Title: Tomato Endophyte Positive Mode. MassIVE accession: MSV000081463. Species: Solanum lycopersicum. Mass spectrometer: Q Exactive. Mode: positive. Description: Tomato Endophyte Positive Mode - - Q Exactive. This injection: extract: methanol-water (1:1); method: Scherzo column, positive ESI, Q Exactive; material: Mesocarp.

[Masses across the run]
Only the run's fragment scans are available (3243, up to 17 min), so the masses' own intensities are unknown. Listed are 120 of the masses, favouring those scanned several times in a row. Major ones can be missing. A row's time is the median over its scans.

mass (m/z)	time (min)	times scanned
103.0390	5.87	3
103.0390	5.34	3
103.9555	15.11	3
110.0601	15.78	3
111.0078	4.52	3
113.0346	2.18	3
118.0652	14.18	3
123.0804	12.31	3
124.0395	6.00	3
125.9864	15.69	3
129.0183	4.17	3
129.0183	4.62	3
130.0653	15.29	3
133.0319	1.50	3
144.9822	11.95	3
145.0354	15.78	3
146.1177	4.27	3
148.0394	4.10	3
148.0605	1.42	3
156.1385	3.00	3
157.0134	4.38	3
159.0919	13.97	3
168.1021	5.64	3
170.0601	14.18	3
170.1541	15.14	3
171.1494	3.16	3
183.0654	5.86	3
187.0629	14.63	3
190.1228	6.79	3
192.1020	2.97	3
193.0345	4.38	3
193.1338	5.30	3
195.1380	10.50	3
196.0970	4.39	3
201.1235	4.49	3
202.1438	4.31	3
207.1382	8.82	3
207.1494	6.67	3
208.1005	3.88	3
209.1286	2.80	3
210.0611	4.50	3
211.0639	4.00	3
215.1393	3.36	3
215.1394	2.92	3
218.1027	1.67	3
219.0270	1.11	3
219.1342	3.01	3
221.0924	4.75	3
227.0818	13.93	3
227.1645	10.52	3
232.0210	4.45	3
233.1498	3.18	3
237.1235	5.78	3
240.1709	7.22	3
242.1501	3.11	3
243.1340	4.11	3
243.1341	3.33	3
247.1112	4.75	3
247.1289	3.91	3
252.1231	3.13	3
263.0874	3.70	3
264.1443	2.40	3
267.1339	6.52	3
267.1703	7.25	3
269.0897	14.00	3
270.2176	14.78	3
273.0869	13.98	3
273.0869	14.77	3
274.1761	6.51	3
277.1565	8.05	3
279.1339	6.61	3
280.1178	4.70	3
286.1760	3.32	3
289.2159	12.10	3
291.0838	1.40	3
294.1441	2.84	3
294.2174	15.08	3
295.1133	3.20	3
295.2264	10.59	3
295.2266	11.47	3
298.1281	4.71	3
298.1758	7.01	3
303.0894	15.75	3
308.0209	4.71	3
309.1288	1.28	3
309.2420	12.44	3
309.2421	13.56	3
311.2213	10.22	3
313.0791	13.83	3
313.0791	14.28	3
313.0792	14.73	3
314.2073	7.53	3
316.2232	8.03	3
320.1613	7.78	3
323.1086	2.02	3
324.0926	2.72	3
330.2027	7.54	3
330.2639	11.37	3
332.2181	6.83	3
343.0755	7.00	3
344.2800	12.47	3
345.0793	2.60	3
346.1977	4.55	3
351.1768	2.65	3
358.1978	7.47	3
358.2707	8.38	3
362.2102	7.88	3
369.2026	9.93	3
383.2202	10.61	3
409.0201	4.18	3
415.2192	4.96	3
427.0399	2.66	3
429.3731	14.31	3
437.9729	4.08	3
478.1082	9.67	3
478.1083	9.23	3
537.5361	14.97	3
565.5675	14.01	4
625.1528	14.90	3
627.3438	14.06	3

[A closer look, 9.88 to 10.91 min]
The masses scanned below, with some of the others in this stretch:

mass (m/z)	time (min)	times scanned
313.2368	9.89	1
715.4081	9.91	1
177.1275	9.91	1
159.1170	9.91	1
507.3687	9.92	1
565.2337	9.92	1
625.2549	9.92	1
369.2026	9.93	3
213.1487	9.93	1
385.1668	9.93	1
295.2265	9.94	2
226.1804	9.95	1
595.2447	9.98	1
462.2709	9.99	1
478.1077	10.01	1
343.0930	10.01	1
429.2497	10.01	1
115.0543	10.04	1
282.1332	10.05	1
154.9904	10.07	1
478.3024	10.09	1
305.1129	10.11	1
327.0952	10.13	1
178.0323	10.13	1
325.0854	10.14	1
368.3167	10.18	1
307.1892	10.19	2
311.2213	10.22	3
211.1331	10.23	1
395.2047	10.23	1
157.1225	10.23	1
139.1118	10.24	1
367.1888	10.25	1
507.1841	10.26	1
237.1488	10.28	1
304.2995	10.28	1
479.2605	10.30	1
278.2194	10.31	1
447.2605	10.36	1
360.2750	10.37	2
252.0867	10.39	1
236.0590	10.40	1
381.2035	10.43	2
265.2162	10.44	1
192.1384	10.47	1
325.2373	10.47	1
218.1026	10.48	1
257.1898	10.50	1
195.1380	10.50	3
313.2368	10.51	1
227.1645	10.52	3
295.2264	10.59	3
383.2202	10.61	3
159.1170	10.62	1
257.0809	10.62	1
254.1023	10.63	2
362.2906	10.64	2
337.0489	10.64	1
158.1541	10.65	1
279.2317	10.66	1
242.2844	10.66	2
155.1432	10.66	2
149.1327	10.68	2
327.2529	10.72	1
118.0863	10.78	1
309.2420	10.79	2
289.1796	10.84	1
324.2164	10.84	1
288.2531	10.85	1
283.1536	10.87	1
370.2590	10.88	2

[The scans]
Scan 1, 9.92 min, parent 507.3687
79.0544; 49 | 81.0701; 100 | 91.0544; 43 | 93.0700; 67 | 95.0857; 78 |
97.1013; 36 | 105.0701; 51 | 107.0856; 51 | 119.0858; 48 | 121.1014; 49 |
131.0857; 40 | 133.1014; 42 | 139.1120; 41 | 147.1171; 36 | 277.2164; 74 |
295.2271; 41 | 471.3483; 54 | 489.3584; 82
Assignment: Ion formula C30H51O6+; adduct and structure open. Estimated probability 0.98.
Peaks: 79.0544 C6H7+ | 81.0701 C6H9+ | 91.0544 C7H7+ | 93.0700 C7H9+ | 95.0857 C7H11+ | 97.1013 C7H13+ | 105.0701 C8H9+ | 107.0856 C8H11+ | 119.0858 C9H11+ | 121.1014 C9H13+ | 131.0857 C10H11+ | 133.1014 C10H13+ | 139.1120 C9H15O+ | 147.1171 C11H15+ | 277.2164 C18H29O2+ | 295.2271 C18H31O3+ | 471.3483 C30H47O4+ (2 H2O lost) | 489.3584 C30H49O5+ (H2O lost)

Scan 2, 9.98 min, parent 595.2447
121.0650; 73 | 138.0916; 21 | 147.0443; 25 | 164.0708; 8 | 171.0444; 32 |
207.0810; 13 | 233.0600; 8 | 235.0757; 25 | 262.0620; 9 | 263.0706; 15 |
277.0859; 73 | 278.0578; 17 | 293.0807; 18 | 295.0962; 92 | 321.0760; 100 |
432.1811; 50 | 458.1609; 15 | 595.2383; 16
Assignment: Likely formula C35H34N2O7 ([M+H]+, ion C35H35N2O7+). Estimated probability 0.99.
Chance of each structure for C35H34N2O7 [M+H]+: COc1cc(C2Oc3ccc(C=CC(=O)NCCc4ccc(O)cc4)cc3C2C(=O)NCCc2ccc(O)cc2)ccc1O 0.48 | not listed 0.52
Peaks: 121.0650 C8H9O+ | 138.0916 C8H12NO+ | 147.0443 C9H7O2+ | 164.0708 C9H10NO2+ | 171.0444 C11H7O2+ | 207.0810 C15H11O+ | 233.0600 C16H9O2+ | 235.0757 C16H11O2+ | 263.0706 C17H11O3+ | 277.0859 C18H13O3+ | 278.0578 C17H10O4+• | 293.0807 C18H13O4+ | 295.0962 C18H15O4+ | 321.0760 C19H13O5+ | 432.1811 C26H26NO5+ | 458.1609 C27H24NO6+ | 595.2383 C35H35N2O7+ precursor

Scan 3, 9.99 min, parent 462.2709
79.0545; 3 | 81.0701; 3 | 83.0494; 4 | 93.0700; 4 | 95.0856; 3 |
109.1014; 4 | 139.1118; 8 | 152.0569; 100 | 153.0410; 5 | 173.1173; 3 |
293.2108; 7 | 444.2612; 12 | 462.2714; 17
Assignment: Precursor loses H2O to 444.2612. By mass alone: 139.1118 C9H15O+. Formula: undetermined. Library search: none.

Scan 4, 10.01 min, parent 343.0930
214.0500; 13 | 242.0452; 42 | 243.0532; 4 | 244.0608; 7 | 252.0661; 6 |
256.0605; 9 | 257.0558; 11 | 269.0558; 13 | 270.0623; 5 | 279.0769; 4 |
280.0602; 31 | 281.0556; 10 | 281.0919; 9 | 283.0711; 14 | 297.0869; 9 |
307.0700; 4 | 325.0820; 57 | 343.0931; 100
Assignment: Likely formula C17H14N2O6 ([M+H]+, ion C17H15N2O6+). Estimated probability 0.89.
Peaks: 214.0500 C12H8NO3+ | 242.0452 C13H8NO4+ | 244.0608 C13H10NO4+ (C4H5NO2 lost) | 252.0661 C15H10NO3+ (C2H5NO3 lost) | 256.0605 C14H10NO4+ (C3H5NO2 lost) | 257.0558 C13H9N2O4+ (C4H6O2 lost) | 269.0558 C14H9N2O4+ (C3H6O2 lost) | 279.0769 C16H11N2O3+ (CH2O2 + H2O lost) | 280.0602 C16H10NO4+ (CH5NO2 lost) | 281.0556 C15H9N2O4+ (C2H6O2 lost) | 281.0919 C16H13N2O3+ (CH2O3 lost) | 283.0711 C15H11N2O4+ (C2H4O2 lost) | 297.0869 C16H13N2O4+ (CH2O2 lost) | 325.0820 C17H13N2O5+ (H2O lost) | 343.0931 C17H15N2O6+ precursor

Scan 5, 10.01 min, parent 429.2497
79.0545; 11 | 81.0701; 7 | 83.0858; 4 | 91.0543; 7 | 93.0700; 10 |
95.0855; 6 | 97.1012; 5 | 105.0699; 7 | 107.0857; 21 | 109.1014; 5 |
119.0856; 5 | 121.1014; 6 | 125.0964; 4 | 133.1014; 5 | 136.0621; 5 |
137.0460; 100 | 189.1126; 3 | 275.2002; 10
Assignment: By mass alone: 137.0460 C5H5N4O+, 133.1014 C10H13+, 121.1014 C9H13+, 119.0856 C9H11+, 107.0857 C8H11+, 105.0699 C8H9+, 97.1012 C7H13+, 95.0855 C7H11+, 93.0700 C7H9+, 91.0543 C7H7+, 81.0701 C6H9+, 79.0545 C6H7+. Formula candidates: C23H33N4O4+, score 0.33; C23H41O3S2+, score 0.28. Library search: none.

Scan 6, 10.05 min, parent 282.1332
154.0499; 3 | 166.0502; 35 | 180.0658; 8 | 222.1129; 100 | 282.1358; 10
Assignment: Likely formula C14H19NO5 ([M+H]+, ion C14H20NO5+). Estimated probability 0.88.
Chance of each structure for C14H19NO5 [M+H]+: COC(=O)C(CC(C)C)Nc1cc(C(=O)O)ccc1O (in silico) 0.14 | not listed 0.86
Peaks: 166.0502 C8H8NO3+ | 180.0658 C9H10NO3+ | 222.1129 C12H16NO3+ (C2H4O2 lost) | 282.1358 C14H20NO5+ precursor

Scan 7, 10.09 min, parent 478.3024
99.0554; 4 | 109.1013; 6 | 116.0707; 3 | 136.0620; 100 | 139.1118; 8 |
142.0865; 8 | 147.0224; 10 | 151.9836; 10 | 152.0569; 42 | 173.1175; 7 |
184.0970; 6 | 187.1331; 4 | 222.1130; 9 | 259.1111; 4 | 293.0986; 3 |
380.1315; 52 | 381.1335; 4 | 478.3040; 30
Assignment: By mass alone: 173.1175 C9H17O3+, 142.0865 C7H12NO2+, 139.1118 C9H15O+, 136.0620 C5H6N5+, 109.1013 C8H13+. Formula: undetermined. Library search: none.

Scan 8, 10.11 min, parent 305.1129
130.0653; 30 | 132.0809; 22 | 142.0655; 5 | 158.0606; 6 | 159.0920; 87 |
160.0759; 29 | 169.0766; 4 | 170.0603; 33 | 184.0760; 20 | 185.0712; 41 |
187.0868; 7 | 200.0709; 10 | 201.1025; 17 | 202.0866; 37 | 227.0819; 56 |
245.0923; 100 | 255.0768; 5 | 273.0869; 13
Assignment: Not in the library, but it fragments like 3-hydroxybutyroyl tryptophan (CC(O)CC(=O)NC(Cc1c[nH]c2ccccc12)C(=O)O) offset by +13.9793 = +O -H2. Ion C15H17N2O5+, neutral C15H16N2O5. The formula is firmer than the structure.
Peaks: 130.0653 C9H8N+ | 132.0809 C9H10N+ | 142.0655 C10H8N+ | 158.0606 C10H8NO+ | 159.0920 C10H11N2+ | 160.0759 C10H10NO+ | 169.0766 C11H9N2+ | 170.0603 C11H8NO+ | 184.0760 C12H10NO+ | 185.0712 C11H9N2O+ | 201.1025 C12H13N2O+ | 202.0866 C12H12NO2+ | 245.0923 C13H13N2O3+ (C2H4O2 lost) | 273.0869 C14H13N2O4+ (CH4O lost)

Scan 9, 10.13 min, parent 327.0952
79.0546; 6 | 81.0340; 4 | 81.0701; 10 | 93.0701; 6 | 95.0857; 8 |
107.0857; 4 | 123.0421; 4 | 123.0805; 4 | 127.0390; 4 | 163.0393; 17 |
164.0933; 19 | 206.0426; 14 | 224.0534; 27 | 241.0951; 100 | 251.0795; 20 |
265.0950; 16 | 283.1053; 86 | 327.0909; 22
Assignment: Likely formula C15H16N2O5 ([M+Na]+, ion C15H16N2NaO5+). Estimated probability 0.78.
Chance of each structure for C15H16N2O5 [M+Na]+: COC(=O)C(Cc1c[nH]c2ccccc12)NC(=O)CC(=O)O (in silico) 0.17 | not listed 0.83
Peaks: 79.0546 C6H7+ | 81.0340 C5H5O+ | 81.0701 C6H9+ | 93.0701 C7H9+ | 95.0857 C7H11+ | 123.0805 C8H11O+ | 127.0390 C6H7O3+ | 163.0393 C9H7O3+ | 206.0426 C8H9NNaO4+ | 224.0534 C8H11NNaO5+ | 241.0951 C12H14N2NaO2+ (C3H2O3 lost) | 251.0795 C13H12N2NaO2+ (C2H4O3 lost) | 265.0950 C14H14N2NaO2+ (CH2O3 lost) | 283.1053 C14H16N2NaO3+ (CO2 lost)

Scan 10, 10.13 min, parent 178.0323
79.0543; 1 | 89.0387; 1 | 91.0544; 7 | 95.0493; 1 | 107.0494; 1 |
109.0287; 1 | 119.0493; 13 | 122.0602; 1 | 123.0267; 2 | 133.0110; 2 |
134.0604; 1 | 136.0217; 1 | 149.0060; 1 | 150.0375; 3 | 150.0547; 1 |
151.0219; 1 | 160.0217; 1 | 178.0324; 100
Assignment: Ion formula C9H8NOS+; adduct and structure open. Estimated probability 0.91.
Peaks: 79.0543 C6H7+ (C3HNOS lost) | 89.0387 C7H5+ (C2H3NOS lost) | 91.0544 C7H7+ (C2HNOS lost) | 107.0494 C7H7O+ (C2HNS lost) | 119.0493 C8H7O+ (CHNS lost) | 123.0267 C7H7S+ (C2HNO lost) | 133.0110 C8H5S+ (CH3NO lost) | 134.0604 C8H8NO+ (CS lost) | 136.0217 C7H6NS+ (C2H2O lost) | 149.0060 C8H5OS+ (CH3N lost) | 150.0375 C8H8NS+ (CO lost) | 151.0219 C8H7OS+ (HCN lost) | 160.0217 C9H6NS+ (H2O lost) | 178.0324 C9H8NOS+ precursor

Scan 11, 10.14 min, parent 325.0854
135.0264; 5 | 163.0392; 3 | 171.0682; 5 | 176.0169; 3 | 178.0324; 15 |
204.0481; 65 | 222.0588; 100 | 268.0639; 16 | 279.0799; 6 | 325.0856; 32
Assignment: Likely formula C14H16N2O5S ([M+H]+, ion C14H17N2O5S+). Estimated probability 0.85.
Peaks: 135.0264 C8H7S+ | 178.0324 C9H8NOS+ | 204.0481 C11H10NOS+ | 222.0588 C11H12NO2S+ | 268.0639 C12H14NO4S+ (C2H3NO lost) | 279.0799 C13H15N2O3S+ (CH2O2 lost) | 325.0856 C14H17N2O5S+ precursor

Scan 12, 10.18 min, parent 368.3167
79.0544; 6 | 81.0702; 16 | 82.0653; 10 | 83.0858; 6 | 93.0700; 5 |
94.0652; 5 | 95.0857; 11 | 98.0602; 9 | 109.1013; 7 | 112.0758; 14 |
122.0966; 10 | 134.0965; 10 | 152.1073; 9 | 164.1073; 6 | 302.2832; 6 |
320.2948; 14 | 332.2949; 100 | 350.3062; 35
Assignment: Likely formula C22H41NO3 ([M+H]+, ion C22H42NO3+). Estimated probability 0.72.
Peaks: 79.0544 C6H7+ | 81.0702 C6H9+ | 82.0653 C5H8N+ | 83.0858 C6H11+ | 93.0700 C7H9+ | 94.0652 C6H8N+ | 95.0857 C7H11+ | 98.0602 C5H8NO+ | 109.1013 C8H13+ | 112.0758 C6H10NO+ | 122.0966 C8H12N+ | 134.0965 C9H12N+ | 152.1073 C9H14NO+ | 164.1073 C10H14NO+ | 302.2832 C21H36N+ | 320.2948 C21H38NO+ (CH4O2 lost) | 332.2949 C22H38NO+ (2 H2O lost) | 350.3062 C22H40NO2+ (H2O lost)

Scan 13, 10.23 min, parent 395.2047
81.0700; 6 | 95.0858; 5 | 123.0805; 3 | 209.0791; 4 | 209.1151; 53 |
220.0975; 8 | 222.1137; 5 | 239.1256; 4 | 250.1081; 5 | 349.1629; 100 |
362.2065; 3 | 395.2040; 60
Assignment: Best ion formula, uncertain: C19H32NaO7+. The call may need more than this one scan. Estimated probability 0.53.
Peaks: 81.0700 C6H9+ | 95.0858 C7H11+ | 209.1151 C10H18NaO3+ | 349.1629 C17H26NaO6+ (C2H6O lost) | 395.2040 C19H32NaO7+ precursor

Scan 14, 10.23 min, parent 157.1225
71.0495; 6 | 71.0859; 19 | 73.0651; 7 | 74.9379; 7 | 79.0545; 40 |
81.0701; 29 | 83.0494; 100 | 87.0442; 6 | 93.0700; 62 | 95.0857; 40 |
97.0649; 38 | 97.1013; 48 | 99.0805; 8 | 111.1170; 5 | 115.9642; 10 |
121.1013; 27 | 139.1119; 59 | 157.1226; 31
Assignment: Likely formula C9H16O2 ([M+H]+, ion C9H17O2+). Estimated probability 0.98. Likely class: Lactones.
Chance of each structure for C9H16O2 [M+H]+: Delta-nonalactone, CCCCC1CCCC(=O)O1 0.34 | -Nonanolactone, CCCCCC1CCC(=O)O1 0.08 | 4-Oxononanal, CCCCCC(=O)CCC=O 0.03 | not listed 0.55
Peaks: 71.0495 C4H7O+ (C5H10O lost) | 71.0859 C5H11+ (C4H6O2 lost) | 73.0651 C4H9O+ (C5H8O lost) | 79.0545 C6H7+ | 81.0701 C6H9+ (C3H8O2 lost) | 83.0494 C5H7O+ (C4H10O lost) | 87.0442 C4H7O2+ (C5H10 lost) | 93.0700 C7H9+ | 95.0857 C7H11+ (C2H6O2 lost) | 97.0649 C6H9O+ (C3H8O lost) | 97.1013 C7H13+ (C2H4O2 lost) | 99.0805 C6H11O+ (C3H6O lost) | 111.1170 C8H15+ (CH2O2 lost) | 121.1013 C9H13+ (2 H2O lost) | 139.1119 C9H15O+ (H2O lost) | 157.1226 C9H17O2+ precursor

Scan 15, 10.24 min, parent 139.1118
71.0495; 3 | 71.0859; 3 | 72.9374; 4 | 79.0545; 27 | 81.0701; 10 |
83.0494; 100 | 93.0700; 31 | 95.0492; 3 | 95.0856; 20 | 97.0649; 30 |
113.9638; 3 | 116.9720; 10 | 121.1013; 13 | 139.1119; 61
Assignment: Appears at about the same time as scan 14, and together they fit one molecule, C9H16O2, as [M+H]+ there and [M+H-H2O]+ here. That would make the ion C9H15O+.
Peaks: 79.0545 C6H7+ (C3H8O lost) | 81.0701 C6H9+ (C3H6O lost) | 83.0494 C5H7O+ (C4H8 lost) | 93.0700 C7H9+ (C2H6O lost) | 95.0856 C7H11+ (C2H4O lost) | 97.0649 C6H9O+ (C3H6 lost) | 121.1013 C9H13+ (H2O lost) | 139.1119 C9H15O+ precursor

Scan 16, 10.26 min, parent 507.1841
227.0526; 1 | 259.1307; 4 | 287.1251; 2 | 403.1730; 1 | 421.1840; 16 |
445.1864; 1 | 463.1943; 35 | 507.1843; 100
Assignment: Likely formula C23H32O11 ([M+Na]+, ion C23H32NaO11+). Estimated probability 0.96.
Peaks: 259.1307 C14H20NaO3+ | 287.1251 C15H20NaO4+ | 421.1840 C20H30NaO8+ (C3H2O3 lost) | 463.1943 C22H32NaO9+ (CO2 lost) | 507.1843 C23H32NaO11+ precursor

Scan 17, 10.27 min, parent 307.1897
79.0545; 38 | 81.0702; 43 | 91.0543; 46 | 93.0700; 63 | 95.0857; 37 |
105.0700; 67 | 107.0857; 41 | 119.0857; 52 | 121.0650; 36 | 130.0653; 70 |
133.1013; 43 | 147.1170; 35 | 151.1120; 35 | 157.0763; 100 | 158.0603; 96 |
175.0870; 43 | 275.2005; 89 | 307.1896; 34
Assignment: Ion formula C18H27O4+; adduct and structure open. This scan alone may not settle the call. Estimated probability 0.92.
Peaks: 79.0545 C6H7+ | 81.0702 C6H9+ | 91.0543 C7H7+ | 93.0700 C7H9+ | 95.0857 C7H11+ | 105.0700 C8H9+ | 107.0857 C8H11+ | 119.0857 C9H11+ | 121.0650 C8H9O+ | 133.1013 C10H13+ | 147.1170 C11H15+ | 151.1120 C10H15O+ | 307.1896 C18H27O4+ precursor

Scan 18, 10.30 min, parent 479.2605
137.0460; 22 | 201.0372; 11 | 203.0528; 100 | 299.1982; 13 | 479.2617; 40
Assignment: Likely formula C24H40O8 ([M+Na]+, ion C24H40NaO8+). Estimated probability 0.97.
Peaks: 201.0372 C6H10NaO6+ | 203.0528 C6H12NaO6+ | 299.1982 C18H28NaO2+ | 479.2617 C24H40NaO8+ precursor

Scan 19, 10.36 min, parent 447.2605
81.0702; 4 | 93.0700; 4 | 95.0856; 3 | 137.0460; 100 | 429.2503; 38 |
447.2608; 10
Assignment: Precursor loses H2O to 429.2503. Formula candidates: C23H35N4O5+, score 0.72. Top candidate: [M+H]+ of C23H34N4O5. Under C23H35N4O5+: fragments: 429.2503 C23H33N4O4+, 137.0460 C5H5N4O+. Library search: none.

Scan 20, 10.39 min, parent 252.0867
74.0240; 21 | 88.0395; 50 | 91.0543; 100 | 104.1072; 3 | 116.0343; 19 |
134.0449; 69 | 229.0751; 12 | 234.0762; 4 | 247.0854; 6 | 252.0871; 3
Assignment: Level 2: Phenylacetylaspartic acid | C12H13NO5 | [M+H]+ | O=C(O)CC(NC(=O)Cc1ccccc1)C(=O)O.
Peaks: 74.0240 C2H4NO2+ | 88.0395 C3H6NO2+ | 91.0543 C7H7+ benzyl/tropylium | 116.0343 C4H6NO3+ | 134.0449 C4H8NO4+ from *NC(CC(=O)O)C(=O)O | 234.0762 C12H12NO4+ (H2O lost) | 252.0871 C12H14NO5+ precursor

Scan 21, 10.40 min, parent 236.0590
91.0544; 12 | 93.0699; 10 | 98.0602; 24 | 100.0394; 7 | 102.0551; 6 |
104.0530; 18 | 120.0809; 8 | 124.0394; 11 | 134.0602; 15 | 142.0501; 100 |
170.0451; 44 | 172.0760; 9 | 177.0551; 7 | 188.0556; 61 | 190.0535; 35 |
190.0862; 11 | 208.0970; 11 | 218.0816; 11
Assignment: Likely formula C8H13NO5S ([M+H]+, ion C8H14NO5S+). Estimated probability 0.97.
Chance of each structure for C8H13NO5S [M+H]+: 2-[(2-carboxyacetyl)amino]-4-methylsulfanylbutanoic acid, CSCCC(NC(=O)CC(=O)O)C(=O)O (in silico) 0.14 | CSCC(NC(=O)C(C)C(=O)O)C(=O)O 0.03 | not listed 0.83
Peaks: 91.0544 C7H7+ | 93.0699 C7H9+ | 98.0602 C5H8NO+ | 100.0394 C4H6NO2+ | 102.0551 C4H8NO2+ | 104.0530 C4H10NS+ | 120.0809 C8H10N+ | 124.0394 C6H6NO2+ | 134.0602 C8H8NO+ | 142.0501 C6H8NO3+ (C2H6O2S lost) | 170.0451 C7H8NO4+ | 188.0556 C7H10NO5+ (CH4S lost) | 190.0535 C7H12NO3S+ (CH2O2 lost)

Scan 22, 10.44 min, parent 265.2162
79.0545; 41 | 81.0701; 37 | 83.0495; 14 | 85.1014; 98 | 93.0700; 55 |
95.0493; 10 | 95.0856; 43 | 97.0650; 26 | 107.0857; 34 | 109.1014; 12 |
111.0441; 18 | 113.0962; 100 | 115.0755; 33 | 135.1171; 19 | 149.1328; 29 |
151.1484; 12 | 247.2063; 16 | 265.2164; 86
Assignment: Ion formula C17H29O2+; adduct and structure open. Estimated probability 0.99.
Peaks: 79.0545 C6H7+ | 81.0701 C6H9+ | 83.0495 C5H7O+ | 85.1014 C6H13+ | 93.0700 C7H9+ | 95.0493 C6H7O+ | 95.0856 C7H11+ | 97.0650 C6H9O+ | 107.0857 C8H11+ | 109.1014 C8H13+ | 111.0441 C6H7O2+ | 113.0962 C7H13O+ | 115.0755 C6H11O2+ | 135.1171 C10H15+ | 149.1328 C11H17+ | 151.1484 C11H19+ | 247.2063 C17H27O+ (H2O lost) | 265.2164 C17H29O2+ precursor

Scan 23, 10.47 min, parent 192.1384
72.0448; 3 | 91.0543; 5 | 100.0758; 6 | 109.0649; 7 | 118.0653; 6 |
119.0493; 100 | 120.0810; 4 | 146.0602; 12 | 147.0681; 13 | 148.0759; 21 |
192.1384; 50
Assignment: Tentative: DEET (C12H17NO, [M+H]+), CCN(CC)C(=O)c1cccc(C)c1, or a close isomer.
Peaks: 72.0448 C3H6NO+ | 91.0543 C7H7+ | 100.0758 C5H10NO+ (C7H8 lost) | 109.0649 C7H9O+ (C5H9N lost) | 119.0493 C8H7O+ (C4H11N lost) | 192.1384 C12H18NO+ precursor

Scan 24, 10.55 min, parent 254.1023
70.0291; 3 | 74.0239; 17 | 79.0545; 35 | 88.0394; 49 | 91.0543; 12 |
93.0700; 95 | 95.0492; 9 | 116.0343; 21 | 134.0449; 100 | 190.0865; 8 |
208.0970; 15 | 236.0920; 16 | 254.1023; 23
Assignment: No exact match. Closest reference: Phenylacetylaspartic acid, O=C(O)CC(NC(=O)Cc1ccccc1)C(=O)O ([M+H]+ 252.0866), shifted by +2.0157 (+H2). Likely C12H15NO5, observed as [M+H]+. Reads as two more hydrogens (a reduced form). The link is tentative.
Peaks: 70.0291 C3H4NO+ | 74.0239 C2H4NO2+ | 88.0394 C3H6NO2+ | 91.0543 C7H7+ | 93.0700 C7H9+ | 116.0343 C4H6NO3+ | 134.0449 C4H8NO4+ | 208.0970 C11H14NO3+ (CH2O2 lost) | 236.0920 C12H14NO4+ (H2O lost) | 254.1023 C12H16NO5+ precursor

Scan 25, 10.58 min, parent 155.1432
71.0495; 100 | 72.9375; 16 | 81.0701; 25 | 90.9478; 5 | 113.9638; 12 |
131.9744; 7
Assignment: Likely formula C10H18O ([M+H]+, ion C10H19O+). Estimated probability 0.99.
Chance of each structure for C10H18O [M+H]+: dec-3-en-2-one, CCCCCCC=CC(C)=O 0.36 | dec-2-enal, CCCCCCCC=CC=O 0.08 | Linalool, C=CC(C)(O)CCC=C(C)C 0.08 | not listed 0.48
Peaks: 71.0495 C4H7O+ (C6H12 lost) | 81.0701 C6H9+ (C4H10O lost)

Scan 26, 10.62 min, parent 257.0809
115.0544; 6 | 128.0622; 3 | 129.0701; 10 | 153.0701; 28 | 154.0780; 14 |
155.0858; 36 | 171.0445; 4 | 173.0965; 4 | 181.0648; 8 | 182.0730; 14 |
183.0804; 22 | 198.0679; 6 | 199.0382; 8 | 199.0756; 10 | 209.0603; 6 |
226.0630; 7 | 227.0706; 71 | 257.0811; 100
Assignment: Ion formula C15H13O4+; adduct and structure open. Estimated probability 0.99.
Peaks: 115.0544 C9H7+ | 129.0701 C10H9+ | 153.0701 C12H9+ | 154.0780 C12H10+• | 155.0858 C12H11+ | 171.0445 C11H7O2+ (C4H6O2 lost) | 173.0965 C12H13O+ (C3O3 lost) | 181.0648 C13H9O+ (C2H4O3 lost) | 182.0730 C13H10O+• | 183.0804 C13H11O+ (C2H2O3 lost) | 199.0756 C13H11O2+ (C2H2O2 lost) | 209.0603 C14H9O2+ (CH4O2 lost) | 226.0630 C14H10O3+• | 227.0706 C14H11O3+ (CH2O lost) | 257.0811 C15H13O4+ precursor

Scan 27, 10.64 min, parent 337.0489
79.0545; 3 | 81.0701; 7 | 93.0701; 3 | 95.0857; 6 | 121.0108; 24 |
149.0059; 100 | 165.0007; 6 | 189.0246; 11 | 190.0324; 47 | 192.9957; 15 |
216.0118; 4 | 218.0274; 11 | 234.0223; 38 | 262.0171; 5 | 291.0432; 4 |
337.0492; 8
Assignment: Likely formula C14H12N2O6S ([M+H]+, ion C14H13N2O6S+). Estimated probability 0.98. Likely class: Carboxylic acids and derivatives.
Peaks: 81.0701 C6H9+ | 121.0108 C7H5S+ | 149.0059 C8H5OS+ | 165.0007 C8H5O2S+ | 189.0246 C10H7NOS+• | 190.0324 C10H8NOS+ | 192.9957 C9H5O3S+ | 216.0118 C11H6NO2S+ | 218.0274 C11H8NO2S+ | 234.0223 C11H8NO3S+ | 262.0171 C12H8NO4S+ (C2H5NO2 lost) | 337.0492 C14H13N2O6S+ precursor

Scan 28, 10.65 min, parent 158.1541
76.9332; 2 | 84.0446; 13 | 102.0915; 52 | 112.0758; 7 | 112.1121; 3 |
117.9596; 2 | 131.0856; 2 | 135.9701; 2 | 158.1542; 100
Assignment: Likely formula C9H19NO ([M+H]+, ion C9H20NO+). Estimated probability 0.95.
Peaks: 102.0915 C5H12NO+ (C4H8 lost) | 112.1121 C7H14N+ (C2H6O lost) | 158.1542 C9H20NO+ precursor

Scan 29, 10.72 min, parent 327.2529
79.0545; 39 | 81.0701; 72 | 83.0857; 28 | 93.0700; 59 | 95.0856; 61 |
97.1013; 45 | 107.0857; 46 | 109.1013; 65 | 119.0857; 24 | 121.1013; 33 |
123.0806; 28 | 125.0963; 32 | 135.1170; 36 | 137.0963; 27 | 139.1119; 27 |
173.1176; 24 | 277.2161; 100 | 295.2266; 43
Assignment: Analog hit: methyl (2E,6E,10R)-10,11-dihydroxy-3,7,11-trimethyldodeca-2,6-dienoate | COC(=O)C=C(C)CCC=C(C)CCC(O)C(C)(C)O | [M+H]+ | delta +42.0470 | +C3H6. Formula C19H34O4, [M+H]+. The formula is firmer than the structure.
Peaks: 79.0545 C6H7+ | 81.0701 C6H9+ | 83.0857 C6H11+ | 93.0700 C7H9+ | 95.0856 C7H11+ | 97.1013 C7H13+ | 107.0857 C8H11+ | 109.1013 C8H13+ | 119.0857 C9H11+ | 121.1013 C9H13+ | 123.0806 C8H11O+ | 125.0963 C8H13O+ | 135.1170 C10H15+ | 137.0963 C9H13O+ | 277.2161 C18H29O2+ | 295.2266 C18H31O3+ (CH4O lost)

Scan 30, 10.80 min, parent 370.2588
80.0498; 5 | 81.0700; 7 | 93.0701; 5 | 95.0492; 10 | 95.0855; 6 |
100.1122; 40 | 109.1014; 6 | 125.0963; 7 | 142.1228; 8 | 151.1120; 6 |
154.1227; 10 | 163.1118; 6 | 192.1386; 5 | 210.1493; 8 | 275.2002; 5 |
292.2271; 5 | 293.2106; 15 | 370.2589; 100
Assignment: Ion formula C20H36NO5+; adduct and structure open. Estimated probability 0.98.
Peaks: 80.0498 C5H6N+ | 81.0700 C6H9+ | 93.0701 C7H9+ | 95.0492 C6H7O+ | 95.0855 C7H11+ | 100.1122 C6H14N+ | 109.1014 C8H13+ | 125.0963 C8H13O+ | 142.1228 C8H16NO+ | 151.1120 C10H15O+ | 154.1227 C9H16NO+ | 163.1118 C11H15O+ | 192.1386 C12H18NO+ | 210.1493 C12H20NO2+ | 275.2002 C18H27O2+ | 292.2271 C18H30NO2+ (C2H6O3 lost) | 293.2106 C18H29O3+ (C2H7NO2 lost) | 370.2589 C20H36NO5+ precursor

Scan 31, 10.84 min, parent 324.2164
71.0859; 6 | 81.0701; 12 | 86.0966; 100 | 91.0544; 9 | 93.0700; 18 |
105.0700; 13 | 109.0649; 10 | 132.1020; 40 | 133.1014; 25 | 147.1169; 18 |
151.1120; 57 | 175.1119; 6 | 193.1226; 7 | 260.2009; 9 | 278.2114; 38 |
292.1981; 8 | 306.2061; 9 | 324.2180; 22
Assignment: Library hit: JA-L-Ile; C18H29NO4; [M+H]+; C(NC(=O)CC1CCC(=O)C1CC=CCC)(C(=O)O)C(C)CC. Isomers are not excluded.
Peaks: 81.0701 C6H9+ | 86.0966 C5H12N+ | 91.0544 C7H7+ | 93.0700 C7H9+ | 105.0700 C8H9+ | 109.0649 C7H9O+ | 132.1020 C6H14NO2+ | 133.1014 C10H13+ | 147.1169 C11H15+ | 151.1120 C10H15O+ | 175.1119 C12H15O+ | 193.1226 C12H17O2+ | 260.2009 C17H26NO+ (CH2O2 + H2O lost) | 278.2114 C17H28NO2+ (CH2O2 lost) | 306.2061 C18H28NO3+ (H2O lost) | 324.2180 C18H30NO4+ precursor

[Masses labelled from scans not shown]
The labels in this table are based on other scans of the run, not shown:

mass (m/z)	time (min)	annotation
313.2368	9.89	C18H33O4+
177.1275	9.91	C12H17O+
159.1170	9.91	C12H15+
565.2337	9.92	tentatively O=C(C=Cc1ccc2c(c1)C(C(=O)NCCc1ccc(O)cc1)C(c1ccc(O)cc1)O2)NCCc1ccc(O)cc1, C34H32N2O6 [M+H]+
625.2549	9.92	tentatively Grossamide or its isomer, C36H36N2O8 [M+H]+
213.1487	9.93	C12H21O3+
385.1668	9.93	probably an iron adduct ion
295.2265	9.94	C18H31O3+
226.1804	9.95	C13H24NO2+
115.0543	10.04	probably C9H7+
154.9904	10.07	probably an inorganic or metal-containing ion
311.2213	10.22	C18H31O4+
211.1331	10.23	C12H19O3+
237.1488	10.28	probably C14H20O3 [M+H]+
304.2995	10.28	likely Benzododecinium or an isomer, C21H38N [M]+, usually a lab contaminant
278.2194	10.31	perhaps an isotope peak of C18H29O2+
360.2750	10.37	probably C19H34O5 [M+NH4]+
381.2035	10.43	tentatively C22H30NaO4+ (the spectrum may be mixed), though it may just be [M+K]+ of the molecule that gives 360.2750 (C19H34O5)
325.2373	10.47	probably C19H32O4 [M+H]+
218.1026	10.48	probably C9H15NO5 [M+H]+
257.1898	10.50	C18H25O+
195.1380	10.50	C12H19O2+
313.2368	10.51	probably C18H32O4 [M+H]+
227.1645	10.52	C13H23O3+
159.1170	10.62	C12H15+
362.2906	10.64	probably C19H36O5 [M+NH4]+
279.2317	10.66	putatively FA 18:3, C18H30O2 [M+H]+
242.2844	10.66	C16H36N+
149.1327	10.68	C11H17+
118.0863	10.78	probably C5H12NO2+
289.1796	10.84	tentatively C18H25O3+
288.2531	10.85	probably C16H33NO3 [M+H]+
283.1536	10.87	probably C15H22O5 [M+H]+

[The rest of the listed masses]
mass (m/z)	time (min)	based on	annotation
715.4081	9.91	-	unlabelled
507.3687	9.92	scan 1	C30H51O6+
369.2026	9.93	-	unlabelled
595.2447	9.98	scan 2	probably C35H34N2O7 [M+H]+
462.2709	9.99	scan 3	unlabelled
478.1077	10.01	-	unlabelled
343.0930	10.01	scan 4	probably C17H14N2O6 [M+H]+
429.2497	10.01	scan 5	unlabelled
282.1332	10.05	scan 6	probably C14H19NO5 [M+H]+
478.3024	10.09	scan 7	unlabelled
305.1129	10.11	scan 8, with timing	probably [M+H]+ of the molecule that gives 327.0952 (C15H16N2O5)
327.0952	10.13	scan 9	probably C15H16N2O5 [M+Na]+
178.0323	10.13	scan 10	C9H8NOS+
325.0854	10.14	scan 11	probably C14H16N2O5S [M+H]+
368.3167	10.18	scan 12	probably C22H41NO3 [M+H]+
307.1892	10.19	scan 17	probably C18H27O4+
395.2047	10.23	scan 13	tentatively C19H32NaO7+
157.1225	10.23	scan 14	probably C9H16O2 [M+H]+
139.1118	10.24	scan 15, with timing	probably [M+H-H2O]+ of the molecule that gives 157.1225 (C9H16O2)
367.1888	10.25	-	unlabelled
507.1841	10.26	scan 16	probably C23H32O11 [M+Na]+
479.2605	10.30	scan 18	probably C24H40O8 [M+Na]+
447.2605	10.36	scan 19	unlabelled
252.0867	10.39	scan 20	putatively Phenylacetylaspartic acid, C12H13NO5 [M+H]+
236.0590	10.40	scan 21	probably C8H13NO5S [M+H]+
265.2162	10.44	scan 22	C17H29O2+
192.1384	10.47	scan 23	tentatively DEET or an isomer, C12H17NO [M+H]+
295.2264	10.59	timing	probably [M+H-H2O]+ of the molecule that gives 313.2368 (C18H32O4)
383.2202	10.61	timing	probably [M+K]+ of the molecule that gives 362.2906 (C19H36O5)
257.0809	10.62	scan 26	C15H13O4+
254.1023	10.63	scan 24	probably C12H15NO5 [M+H]+
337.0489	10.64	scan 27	probably C14H12N2O6S [M+H]+
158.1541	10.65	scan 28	probably C9H19NO [M+H]+
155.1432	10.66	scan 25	probably C10H18O [M+H]+
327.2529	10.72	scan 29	probably C19H34O4 [M+H]+
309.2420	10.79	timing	probably [M+H-H2O]+ of the molecule that gives 327.2529 (C19H34O4)
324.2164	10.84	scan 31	putatively JA-L-Ile or an isomer, C18H29NO4 [M+H]+
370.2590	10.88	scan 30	C20H36NO5+

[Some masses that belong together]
- At 10.13 min, 2 masses probably come from one molecule, C15H16N2O5: 327.0952 [M+Na]+ and 305.1129 [M+H]+.
- At 10.23 min, 2 masses probably come from one molecule, C9H16O2: 157.1225 [M+H]+ and 139.1118 [M+H-H2O]+.
- At 10.51 min, 2 masses probably come from one molecule, C18H32O4: 313.2368 [M+H]+ and 295.2264 [M+H-H2O]+.
- At 10.64 min, 2 masses probably come from one molecule, C19H36O5: 362.2906 [M+NH4]+ and 383.2202 [M+K]+.
- At 10.72 min, 2 masses probably come from one molecule, C19H34O4: 327.2529 [M+H]+ and 309.2420 [M+H-H2O]+.